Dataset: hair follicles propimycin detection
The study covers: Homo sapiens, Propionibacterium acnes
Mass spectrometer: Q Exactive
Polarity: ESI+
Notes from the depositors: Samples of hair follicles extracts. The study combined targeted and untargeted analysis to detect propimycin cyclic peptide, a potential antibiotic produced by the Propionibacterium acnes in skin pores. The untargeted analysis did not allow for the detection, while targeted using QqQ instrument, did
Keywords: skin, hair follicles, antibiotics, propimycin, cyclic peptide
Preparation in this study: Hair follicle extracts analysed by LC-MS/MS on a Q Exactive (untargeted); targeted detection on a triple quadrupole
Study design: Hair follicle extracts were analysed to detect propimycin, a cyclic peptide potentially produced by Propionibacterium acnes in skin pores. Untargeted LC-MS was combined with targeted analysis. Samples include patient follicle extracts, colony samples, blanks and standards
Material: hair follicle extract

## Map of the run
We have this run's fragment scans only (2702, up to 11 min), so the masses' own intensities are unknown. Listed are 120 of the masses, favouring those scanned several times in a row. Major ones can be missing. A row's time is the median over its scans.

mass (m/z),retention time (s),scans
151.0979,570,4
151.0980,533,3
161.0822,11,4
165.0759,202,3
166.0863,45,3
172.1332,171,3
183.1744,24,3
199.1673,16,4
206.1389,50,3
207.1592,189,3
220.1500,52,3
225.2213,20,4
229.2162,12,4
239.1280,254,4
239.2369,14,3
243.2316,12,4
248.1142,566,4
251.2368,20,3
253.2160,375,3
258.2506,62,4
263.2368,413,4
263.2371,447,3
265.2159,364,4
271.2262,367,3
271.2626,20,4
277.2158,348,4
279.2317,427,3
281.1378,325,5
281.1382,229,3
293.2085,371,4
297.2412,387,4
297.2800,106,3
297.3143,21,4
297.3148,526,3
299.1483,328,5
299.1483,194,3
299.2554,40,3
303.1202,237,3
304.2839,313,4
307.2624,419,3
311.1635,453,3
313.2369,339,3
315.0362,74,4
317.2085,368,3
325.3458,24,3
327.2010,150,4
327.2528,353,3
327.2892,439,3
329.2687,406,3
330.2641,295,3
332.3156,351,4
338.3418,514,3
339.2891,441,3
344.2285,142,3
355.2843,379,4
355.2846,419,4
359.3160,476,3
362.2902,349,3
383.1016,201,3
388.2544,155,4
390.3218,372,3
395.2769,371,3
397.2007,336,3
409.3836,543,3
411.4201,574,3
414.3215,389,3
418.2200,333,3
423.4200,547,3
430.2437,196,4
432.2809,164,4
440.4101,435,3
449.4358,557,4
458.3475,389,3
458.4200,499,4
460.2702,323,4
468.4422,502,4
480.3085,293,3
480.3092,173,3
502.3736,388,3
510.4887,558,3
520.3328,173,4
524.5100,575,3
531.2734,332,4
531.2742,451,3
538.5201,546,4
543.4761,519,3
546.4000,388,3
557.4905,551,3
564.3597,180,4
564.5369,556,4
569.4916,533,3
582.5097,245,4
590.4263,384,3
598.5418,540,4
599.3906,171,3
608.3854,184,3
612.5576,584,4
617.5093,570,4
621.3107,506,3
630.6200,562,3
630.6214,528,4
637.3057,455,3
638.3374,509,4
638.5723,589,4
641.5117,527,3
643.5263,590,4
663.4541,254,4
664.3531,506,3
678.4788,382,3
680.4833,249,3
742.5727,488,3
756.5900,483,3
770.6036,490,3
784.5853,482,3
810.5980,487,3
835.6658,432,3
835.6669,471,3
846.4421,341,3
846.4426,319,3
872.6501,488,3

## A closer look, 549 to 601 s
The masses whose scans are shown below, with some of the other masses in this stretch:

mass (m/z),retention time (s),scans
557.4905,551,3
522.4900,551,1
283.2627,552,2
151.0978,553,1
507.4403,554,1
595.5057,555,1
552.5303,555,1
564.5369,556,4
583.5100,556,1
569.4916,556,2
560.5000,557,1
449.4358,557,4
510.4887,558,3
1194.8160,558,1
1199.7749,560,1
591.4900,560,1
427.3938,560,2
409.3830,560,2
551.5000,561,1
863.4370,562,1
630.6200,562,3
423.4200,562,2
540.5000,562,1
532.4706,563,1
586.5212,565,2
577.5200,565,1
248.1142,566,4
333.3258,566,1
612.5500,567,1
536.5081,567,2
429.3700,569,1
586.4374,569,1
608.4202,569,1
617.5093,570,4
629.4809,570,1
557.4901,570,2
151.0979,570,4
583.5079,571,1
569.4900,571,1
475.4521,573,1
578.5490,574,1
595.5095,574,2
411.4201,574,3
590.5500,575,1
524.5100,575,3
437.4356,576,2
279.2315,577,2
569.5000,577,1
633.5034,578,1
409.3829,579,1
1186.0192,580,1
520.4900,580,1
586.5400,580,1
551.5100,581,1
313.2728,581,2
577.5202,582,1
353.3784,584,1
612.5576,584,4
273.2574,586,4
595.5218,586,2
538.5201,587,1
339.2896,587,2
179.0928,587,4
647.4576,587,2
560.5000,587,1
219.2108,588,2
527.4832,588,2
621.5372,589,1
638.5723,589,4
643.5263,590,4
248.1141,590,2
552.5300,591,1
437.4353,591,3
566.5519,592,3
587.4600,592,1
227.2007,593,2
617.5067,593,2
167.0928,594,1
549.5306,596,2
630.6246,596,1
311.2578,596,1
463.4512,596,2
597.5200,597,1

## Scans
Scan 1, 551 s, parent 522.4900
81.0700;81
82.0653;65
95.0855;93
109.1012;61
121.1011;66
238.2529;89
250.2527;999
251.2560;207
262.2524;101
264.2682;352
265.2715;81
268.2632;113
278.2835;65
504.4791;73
Assigned ions: 268.2632 C17H34NO+, 264.2682 C18H34N+, 250.2527 C17H32N+. Level 3: Cer 33:2;O2 | C33H63NO3 | [M+H]+.

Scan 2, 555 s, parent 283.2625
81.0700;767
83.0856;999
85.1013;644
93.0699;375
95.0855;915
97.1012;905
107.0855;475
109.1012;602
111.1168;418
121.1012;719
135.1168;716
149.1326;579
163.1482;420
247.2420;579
Neutral losses: 2 H2O to 247.2420. C18H35O2+; most likely C18H34O2 as [M+H]+. No structure assigned. (p = 0.87) Class: Fatty Acyls.

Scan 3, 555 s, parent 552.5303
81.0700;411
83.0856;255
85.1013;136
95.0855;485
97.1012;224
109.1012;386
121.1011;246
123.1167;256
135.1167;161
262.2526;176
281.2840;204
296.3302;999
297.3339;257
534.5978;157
Fragments with one fitting formula: 109.1012 C8H13+, 97.1012 C7H13+, 95.0855 C7H11+, 83.0856 C6H11+, 81.0700 C6H9+.

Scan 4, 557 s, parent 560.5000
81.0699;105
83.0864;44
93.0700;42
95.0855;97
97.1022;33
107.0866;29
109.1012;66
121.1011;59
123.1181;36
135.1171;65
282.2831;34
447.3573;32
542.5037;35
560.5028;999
C34H67NNaO3+; most likely C34H67NO3 as [M+Na]+. No structure assigned. Another ion of the same compound would help confirm this. (p = 0.92)

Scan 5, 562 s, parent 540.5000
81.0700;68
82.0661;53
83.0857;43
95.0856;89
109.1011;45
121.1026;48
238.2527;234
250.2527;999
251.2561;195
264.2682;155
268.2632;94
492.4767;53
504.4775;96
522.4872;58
Fragment formulas: 250.2527 C17H32N+, 238.2527 C16H32N+. Composition C33H66NO4+; not identified further. (p = 1.00)

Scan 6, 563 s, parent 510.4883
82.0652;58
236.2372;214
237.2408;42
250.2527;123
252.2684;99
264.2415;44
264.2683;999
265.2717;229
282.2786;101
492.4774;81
Cer 18:1;O2/14:0, C32H63NO3, [M+H]+; ceramide by its class-specific fragments.

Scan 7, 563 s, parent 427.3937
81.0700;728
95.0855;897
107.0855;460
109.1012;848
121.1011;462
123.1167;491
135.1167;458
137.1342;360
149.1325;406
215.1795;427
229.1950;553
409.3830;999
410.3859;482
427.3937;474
Assigned product ions: 409.3830 C30H49+, 229.1950 C17H25+, 109.1012 C8H13+, 107.0855 C8H11+, 95.0855 C7H11+, 81.0700 C6H9+. C30H51O+; most likely C30H50O as [M+H]+. No structure assigned. (p = 0.94).
Candidates for C30H50O [M+H]+, with the chance of each:
0.14 Citrostadienol, CC=C(CCC(C)C1CCC2C3=CCC4C(C)C(O)CCC4(C)C3CCC21C)C(C)C
0.07 obtusifoliol, C=C(CCC(C)C1CCC2(C)C3=C(CCC12C)C1(C)CCC(O)C(C)C1CC3)C(C)C
0.79 something else

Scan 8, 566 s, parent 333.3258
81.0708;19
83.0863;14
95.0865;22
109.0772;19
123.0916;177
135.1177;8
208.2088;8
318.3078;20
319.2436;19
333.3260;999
Best ion formula, uncertain: C22H41N2+. (p = 0.74)

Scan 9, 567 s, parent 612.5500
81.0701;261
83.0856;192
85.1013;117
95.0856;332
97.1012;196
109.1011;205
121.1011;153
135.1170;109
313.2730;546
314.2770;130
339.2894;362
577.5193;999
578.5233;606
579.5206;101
Fragments with one fitting formula: 109.1011 C8H13+, 97.1012 C7H13+, 95.0856 C7H11+, 83.0856 C6H11+, 81.0701 C6H9+.

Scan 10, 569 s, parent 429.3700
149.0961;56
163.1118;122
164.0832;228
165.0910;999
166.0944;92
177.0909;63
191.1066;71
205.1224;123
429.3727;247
C29H49O2+; most likely C29H48O2 as [M+H]+. No structure assigned. (p = 0.74)

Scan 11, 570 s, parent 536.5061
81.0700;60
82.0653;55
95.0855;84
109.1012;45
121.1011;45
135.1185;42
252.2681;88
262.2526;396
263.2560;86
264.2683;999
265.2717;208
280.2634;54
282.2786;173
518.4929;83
Level 3: Cer 34:2;O2 | C34H65NO3 | [M+H]+.

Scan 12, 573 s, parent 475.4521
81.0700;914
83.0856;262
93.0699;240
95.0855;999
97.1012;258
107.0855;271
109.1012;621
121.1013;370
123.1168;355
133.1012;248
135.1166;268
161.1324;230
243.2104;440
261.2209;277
Fragments with one fitting formula: 109.1012 C8H13+, 107.0855 C8H11+, 95.0855 C7H11+, 83.0856 C6H11+, 81.0700 C6H9+. Formula candidates: C32H59O2+ 0.47.

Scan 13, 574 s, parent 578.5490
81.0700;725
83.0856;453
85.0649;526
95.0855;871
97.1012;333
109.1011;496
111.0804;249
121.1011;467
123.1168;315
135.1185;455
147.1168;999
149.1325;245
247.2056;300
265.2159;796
Fragments with one fitting formula: 147.1168 C11H15+, 109.1011 C8H13+, 95.0855 C7H11+, 85.0649 C5H9O+, 81.0700 C6H9+. Formula candidates: C37H72NO3+ 0.63. Top candidate: [M+H]+ of C37H71NO3.

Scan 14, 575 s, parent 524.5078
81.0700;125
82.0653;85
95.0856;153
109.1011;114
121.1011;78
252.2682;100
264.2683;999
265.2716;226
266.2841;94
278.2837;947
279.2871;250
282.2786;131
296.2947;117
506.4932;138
Fragments with one fitting formula: 109.1011 C8H13+, 95.0856 C7H11+, 82.0653 C5H8N+, 81.0700 C6H9+.

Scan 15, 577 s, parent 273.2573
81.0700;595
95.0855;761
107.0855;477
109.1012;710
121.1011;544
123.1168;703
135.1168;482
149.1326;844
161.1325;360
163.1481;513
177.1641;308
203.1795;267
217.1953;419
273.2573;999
Composition C20H33+; not identified further. (p = 1.00)

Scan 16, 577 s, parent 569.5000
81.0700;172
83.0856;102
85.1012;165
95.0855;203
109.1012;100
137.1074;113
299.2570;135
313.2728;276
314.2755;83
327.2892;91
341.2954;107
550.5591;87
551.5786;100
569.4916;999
Fragments with one fitting formula: 137.1074 C8H13N2+, 95.0855 C7H11+, 85.1012 C6H13+, 83.0856 C6H11+, 81.0700 C6H9+. Formula candidates: C32H65N4O4+ 0.11.

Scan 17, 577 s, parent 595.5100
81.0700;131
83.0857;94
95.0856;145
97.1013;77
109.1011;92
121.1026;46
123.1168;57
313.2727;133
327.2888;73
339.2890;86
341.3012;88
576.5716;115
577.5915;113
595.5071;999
Best ion formula, uncertain: C36H68NO5+. What was isolated is the M+1 isotope of that ion. (p = 0.51)

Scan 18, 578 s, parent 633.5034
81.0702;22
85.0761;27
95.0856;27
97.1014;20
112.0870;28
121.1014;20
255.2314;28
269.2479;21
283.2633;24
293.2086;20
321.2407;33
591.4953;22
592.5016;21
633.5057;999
Neutral losses: C2H2O to 591.4953. Tentatively rhizochalin, CC(N)C(O)CCCCCCCC(=O)CCCCCCCCCCCCCCC(OC1OC(CO)C(O)C(O)C1O)C(C)N or a related isomer (C34H68N2O8, [M+H]+). (p = 0.59)

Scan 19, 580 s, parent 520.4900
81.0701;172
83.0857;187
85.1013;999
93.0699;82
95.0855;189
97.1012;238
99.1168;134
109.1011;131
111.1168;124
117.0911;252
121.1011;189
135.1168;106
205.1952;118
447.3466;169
Fragments with one fitting formula: 97.1012 C7H13+, 95.0855 C7H11+, 85.1013 C6H13+, 83.0857 C6H11+, 81.0701 C6H9+.

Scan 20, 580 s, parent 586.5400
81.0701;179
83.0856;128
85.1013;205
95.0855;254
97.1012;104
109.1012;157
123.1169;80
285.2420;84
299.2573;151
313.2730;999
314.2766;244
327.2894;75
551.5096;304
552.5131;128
C35H72NO5+; most likely C35H68O5 as [M+NH4]+. No structure assigned. (p = 0.90) Class: Glycerolipids.

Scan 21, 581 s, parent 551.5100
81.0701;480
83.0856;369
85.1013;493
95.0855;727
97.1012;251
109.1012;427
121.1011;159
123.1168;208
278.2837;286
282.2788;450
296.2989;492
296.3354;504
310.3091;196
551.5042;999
Fragments with one fitting formula: 109.1012 C8H13+, 95.0855 C7H11+, 85.1013 C6H13+, 83.0856 C6H11+, 81.0701 C6H9+.

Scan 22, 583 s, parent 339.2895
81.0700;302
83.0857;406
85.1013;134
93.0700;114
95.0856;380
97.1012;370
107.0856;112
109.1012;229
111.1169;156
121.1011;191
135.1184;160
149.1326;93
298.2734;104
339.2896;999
Fragment formulas: 97.1012 C7H13+, 95.0856 C7H11+, 83.0857 C6H11+. Composition C21H39O3+; not identified further. (p = 1.00) Class: Glycerolipids. Possibly formed in the source.

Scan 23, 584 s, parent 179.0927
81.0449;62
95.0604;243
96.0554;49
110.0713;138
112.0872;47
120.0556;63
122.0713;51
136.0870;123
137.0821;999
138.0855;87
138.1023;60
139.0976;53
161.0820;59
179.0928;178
Neutral losses: C2H2O to 137.0821, HNCO to 136.0870. C8H11N4O+; most likely C8H10N4O as [M+H]+. No structure assigned. (p = 0.83)

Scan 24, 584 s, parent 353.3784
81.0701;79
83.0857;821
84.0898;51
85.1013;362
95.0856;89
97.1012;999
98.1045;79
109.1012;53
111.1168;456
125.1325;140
C24H49O+; most likely C24H48O as [M+H]+. No structure assigned. (p = 0.84) Class: Fatty Acyls.

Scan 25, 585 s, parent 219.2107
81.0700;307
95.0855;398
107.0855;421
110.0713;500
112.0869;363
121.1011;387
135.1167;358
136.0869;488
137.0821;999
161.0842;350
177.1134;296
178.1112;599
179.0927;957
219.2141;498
Peaks explained: 107.0855 C8H11+, 95.0855 C7H11+, 81.0700 C6H9+. Best ion formula, uncertain: C16H27+. Some main peaks are unassigned, so the spectrum may be mixed.

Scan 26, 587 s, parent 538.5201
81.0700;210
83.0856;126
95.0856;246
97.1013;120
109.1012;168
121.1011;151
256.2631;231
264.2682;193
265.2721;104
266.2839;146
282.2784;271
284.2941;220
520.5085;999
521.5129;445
Fragments: 520.5085 C34H66NO2+, 284.2941 C18H38NO+, 282.2784 C18H36NO+, 256.2631 C16H34NO+, 95.0856 C7H11+, 81.0700 C6H9+. [M+H]+ of Cer 34:1;O2, C34H67NO3. (p = 0.90)

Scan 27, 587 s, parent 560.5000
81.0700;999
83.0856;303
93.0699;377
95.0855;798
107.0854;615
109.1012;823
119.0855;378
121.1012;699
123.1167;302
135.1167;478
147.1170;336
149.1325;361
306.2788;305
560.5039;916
Elutes with scan 26, and together they fit one molecule, C34H67NO3, as [M+H]+ there and [M+Na]+ here. Likely the lipid Cer 34:1;O2 (C34H67NO3, [M+Na]+). Another ion of the same compound would help confirm this. (p = 0.89)

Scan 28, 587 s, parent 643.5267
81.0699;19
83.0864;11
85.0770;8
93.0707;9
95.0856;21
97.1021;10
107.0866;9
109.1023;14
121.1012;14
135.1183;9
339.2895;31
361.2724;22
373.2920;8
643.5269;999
C39H72NaO5+; most likely C39H72O5 as [M+Na]+. No structure assigned. (p = 0.92)

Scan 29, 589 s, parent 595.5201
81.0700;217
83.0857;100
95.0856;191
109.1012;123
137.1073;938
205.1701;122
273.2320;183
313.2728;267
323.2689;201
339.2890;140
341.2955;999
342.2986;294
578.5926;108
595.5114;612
Formula candidates: C39H67N2O2+ 0.87. Top candidate: [M+H]+ of C39H66N2O2. Under C39H67N2O2+: fragment formulas: 341.2955 C23H37N2+, 137.1073 C8H13N2+.

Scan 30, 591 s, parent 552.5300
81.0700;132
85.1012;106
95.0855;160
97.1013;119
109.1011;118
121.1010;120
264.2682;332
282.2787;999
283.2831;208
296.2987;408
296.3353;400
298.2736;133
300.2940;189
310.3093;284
Fragments with one fitting formula: 109.1011 C8H13+, 97.1013 C7H13+, 95.0855 C7H11+, 85.1012 C6H13+, 81.0700 C6H9+.

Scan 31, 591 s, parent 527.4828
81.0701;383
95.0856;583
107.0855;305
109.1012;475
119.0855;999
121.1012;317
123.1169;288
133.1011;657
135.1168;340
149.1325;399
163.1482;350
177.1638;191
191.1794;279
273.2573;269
Formula C36H62O2 ([M+H]+), rings plus double bonds: 6. No structure assigned.

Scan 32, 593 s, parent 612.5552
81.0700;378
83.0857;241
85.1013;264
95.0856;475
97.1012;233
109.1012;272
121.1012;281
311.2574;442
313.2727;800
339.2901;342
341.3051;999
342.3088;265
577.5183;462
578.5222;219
Lipid: DG 34:1 (C37H70O5, [M+NH4]+). Only the total of carbons and double bonds is known.

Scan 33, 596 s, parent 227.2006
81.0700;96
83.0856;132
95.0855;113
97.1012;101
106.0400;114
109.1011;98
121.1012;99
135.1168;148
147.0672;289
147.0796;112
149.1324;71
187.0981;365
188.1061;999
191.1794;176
Neutral losses: 2 H2O to 191.1794. Fragments: 191.1794 C14H23+, 95.0855 C7H11+, 83.0856 C6H11+. Composition C14H27O2+; not identified further. Some main peaks are unassigned, so the spectrum may be mixed.

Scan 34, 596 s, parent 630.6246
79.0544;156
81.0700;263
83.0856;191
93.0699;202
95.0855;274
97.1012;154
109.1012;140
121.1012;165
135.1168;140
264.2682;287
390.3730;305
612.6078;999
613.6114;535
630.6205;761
Fragments with one fitting formula: 95.0855 C7H11+, 93.0699 C7H9+, 83.0856 C6H11+, 81.0700 C6H9+, 79.0544 C6H7+.

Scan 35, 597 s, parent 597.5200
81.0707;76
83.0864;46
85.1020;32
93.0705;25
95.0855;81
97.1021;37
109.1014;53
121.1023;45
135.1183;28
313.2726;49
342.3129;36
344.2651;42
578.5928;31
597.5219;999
Fragments with one fitting formula: 109.1014 C8H13+, 97.1021 C7H13+, 95.0855 C7H11+, 83.0864 C6H11+, 81.0707 C6H9+. Formula candidates: C35H69N2O5+ 0.38.

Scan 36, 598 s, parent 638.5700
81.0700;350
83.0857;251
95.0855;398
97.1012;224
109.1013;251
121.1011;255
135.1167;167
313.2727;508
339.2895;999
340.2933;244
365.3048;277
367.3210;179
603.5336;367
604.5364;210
Elutes with scan 28, and the two masses fit one molecule, C39H72O5, as [M+Na]+ there and [M+NH4]+ here. DG 36:2, C39H72O5, [M+NH4]+; diacylglycerol by its class-specific fragments. Only the total of carbons and double bonds is known.

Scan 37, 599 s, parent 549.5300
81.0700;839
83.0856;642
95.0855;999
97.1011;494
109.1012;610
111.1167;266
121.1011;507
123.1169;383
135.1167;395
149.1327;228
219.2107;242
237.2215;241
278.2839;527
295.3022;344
Fragments with one fitting formula: 109.1012 C8H13+, 97.1011 C7H13+, 95.0855 C7H11+, 83.0856 C6H11+, 81.0700 C6H9+.

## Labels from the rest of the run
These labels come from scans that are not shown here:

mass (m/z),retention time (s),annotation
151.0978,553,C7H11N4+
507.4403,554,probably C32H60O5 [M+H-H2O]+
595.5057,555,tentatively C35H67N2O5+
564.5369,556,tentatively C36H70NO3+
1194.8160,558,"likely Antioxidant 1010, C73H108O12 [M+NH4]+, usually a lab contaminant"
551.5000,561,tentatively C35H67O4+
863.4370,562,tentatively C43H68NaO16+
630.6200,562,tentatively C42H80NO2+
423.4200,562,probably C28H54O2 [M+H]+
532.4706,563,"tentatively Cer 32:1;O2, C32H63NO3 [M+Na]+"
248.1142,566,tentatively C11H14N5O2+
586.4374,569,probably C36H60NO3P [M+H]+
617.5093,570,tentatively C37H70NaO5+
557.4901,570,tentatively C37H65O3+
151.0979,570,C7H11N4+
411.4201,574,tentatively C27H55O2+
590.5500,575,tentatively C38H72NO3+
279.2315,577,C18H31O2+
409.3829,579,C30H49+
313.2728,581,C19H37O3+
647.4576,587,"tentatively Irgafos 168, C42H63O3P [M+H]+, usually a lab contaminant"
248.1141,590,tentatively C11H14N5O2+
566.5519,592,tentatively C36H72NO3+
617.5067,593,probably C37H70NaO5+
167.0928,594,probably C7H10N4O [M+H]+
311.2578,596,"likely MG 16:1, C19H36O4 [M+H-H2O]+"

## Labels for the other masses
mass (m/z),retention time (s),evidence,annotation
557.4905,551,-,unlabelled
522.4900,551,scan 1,"Cer 33:2;O2, C33H63NO3 [M+H]+"
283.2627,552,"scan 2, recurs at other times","probably C18H34O2 [M+H]+ (perhaps background, or a peak's tail)"
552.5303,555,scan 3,unlabelled
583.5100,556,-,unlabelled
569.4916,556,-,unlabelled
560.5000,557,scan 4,probably C34H67NO3 [M+Na]+
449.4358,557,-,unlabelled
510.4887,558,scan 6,"Cer 18:1;O2/14:0, C32H63NO3 [M+H]+"
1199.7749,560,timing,"probably [M+Na]+ of the molecule that gives 1194.8160 (likely Antioxidant 1010), usually a lab contaminant"
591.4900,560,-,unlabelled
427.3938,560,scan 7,probably C30H50O [M+H]+
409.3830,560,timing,probably [M+H-H2O]+ of the molecule that gives 427.3938 (C30H50O)
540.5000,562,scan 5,C33H66NO4+
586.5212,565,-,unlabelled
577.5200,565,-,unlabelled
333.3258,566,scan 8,tentatively C22H41N2+
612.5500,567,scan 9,unlabelled
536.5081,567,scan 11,"Cer 34:2;O2, C34H65NO3 [M+H]+"
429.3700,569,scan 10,probably C29H48O2 [M+H]+
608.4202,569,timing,probably [M+Na]+ of the molecule that gives 586.4374 (C36H60NO3P)
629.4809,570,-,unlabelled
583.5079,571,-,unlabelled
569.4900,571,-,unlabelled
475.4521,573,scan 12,unlabelled
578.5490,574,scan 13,unlabelled
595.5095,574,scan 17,perhaps an isotope peak of C36H68NO5+
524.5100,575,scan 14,unlabelled
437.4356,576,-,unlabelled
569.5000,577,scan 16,unlabelled
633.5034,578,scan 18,"tentatively rhizochalin or an isomer, C34H68N2O8 [M+H]+"
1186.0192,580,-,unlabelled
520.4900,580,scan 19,unlabelled
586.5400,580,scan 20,probably C35H68O5 [M+NH4]+
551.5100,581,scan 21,unlabelled
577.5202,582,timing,probably [M+H-H2O]+ of the molecule that gives 612.5576 (DG 34:1)
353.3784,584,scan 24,probably C24H48O [M+H]+
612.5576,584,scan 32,"DG 34:1, C37H70O5 [M+NH4]+"
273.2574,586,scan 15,C20H33+
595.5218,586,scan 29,unlabelled
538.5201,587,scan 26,"Cer 34:1;O2, C34H67NO3 [M+H]+"
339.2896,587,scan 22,C21H39O3+
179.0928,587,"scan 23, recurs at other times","probably C8H10N4O [M+H]+ (perhaps background, or a peak's tail)"
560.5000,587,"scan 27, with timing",probably [M+Na]+ of the molecule that gives 538.5201 (Cer 34:1;O2)
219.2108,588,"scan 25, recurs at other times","tentatively C16H27+ (the spectrum may be mixed) (perhaps background, or a peak's tail)"
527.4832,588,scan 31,probably C36H62O2 [M+H]+
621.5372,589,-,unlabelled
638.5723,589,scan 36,"DG 36:2, C39H72O5 [M+NH4]+"
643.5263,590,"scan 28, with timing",probably [M+Na]+ of the molecule that gives 638.5723 (DG 36:2)
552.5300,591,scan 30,unlabelled
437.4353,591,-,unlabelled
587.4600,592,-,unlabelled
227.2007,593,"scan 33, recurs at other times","probably C14H27O2+ (the spectrum may be mixed) (perhaps background, or a peak's tail)"
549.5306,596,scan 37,unlabelled
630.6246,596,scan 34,unlabelled
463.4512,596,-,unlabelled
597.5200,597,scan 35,unlabelled

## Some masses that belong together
- At 558 s, 2 masses probably come from one molecule, likely Antioxidant 1010 (C73H108O12), usually a lab contaminant: 1194.8160 [M+NH4]+ and 1199.7749 [M+Na]+.
- At 560 s, 2 masses probably come from one molecule, C30H50O: 427.3938 [M+H]+ and 409.3830 [M+H-H2O]+.
- At 569 s, 2 masses probably come from one molecule, C36H60NO3P: 586.4374 [M+H]+ and 608.4202 [M+Na]+.
- At 584 s, 2 masses probably come from one molecule, DG 34:1 (C37H70O5): 612.5576 [M+NH4]+ and 577.5202 [M+H-H2O]+.
- At 587 s, 2 masses probably come from one molecule, Cer 34:1;O2 (C34H67NO3): 538.5201 [M+H]+ and 560.5000 [M+Na]+.
- At 589 s, 2 masses probably come from one molecule, DG 36:2 (C39H72O5): 638.5723 [M+NH4]+ and 643.5263 [M+Na]+.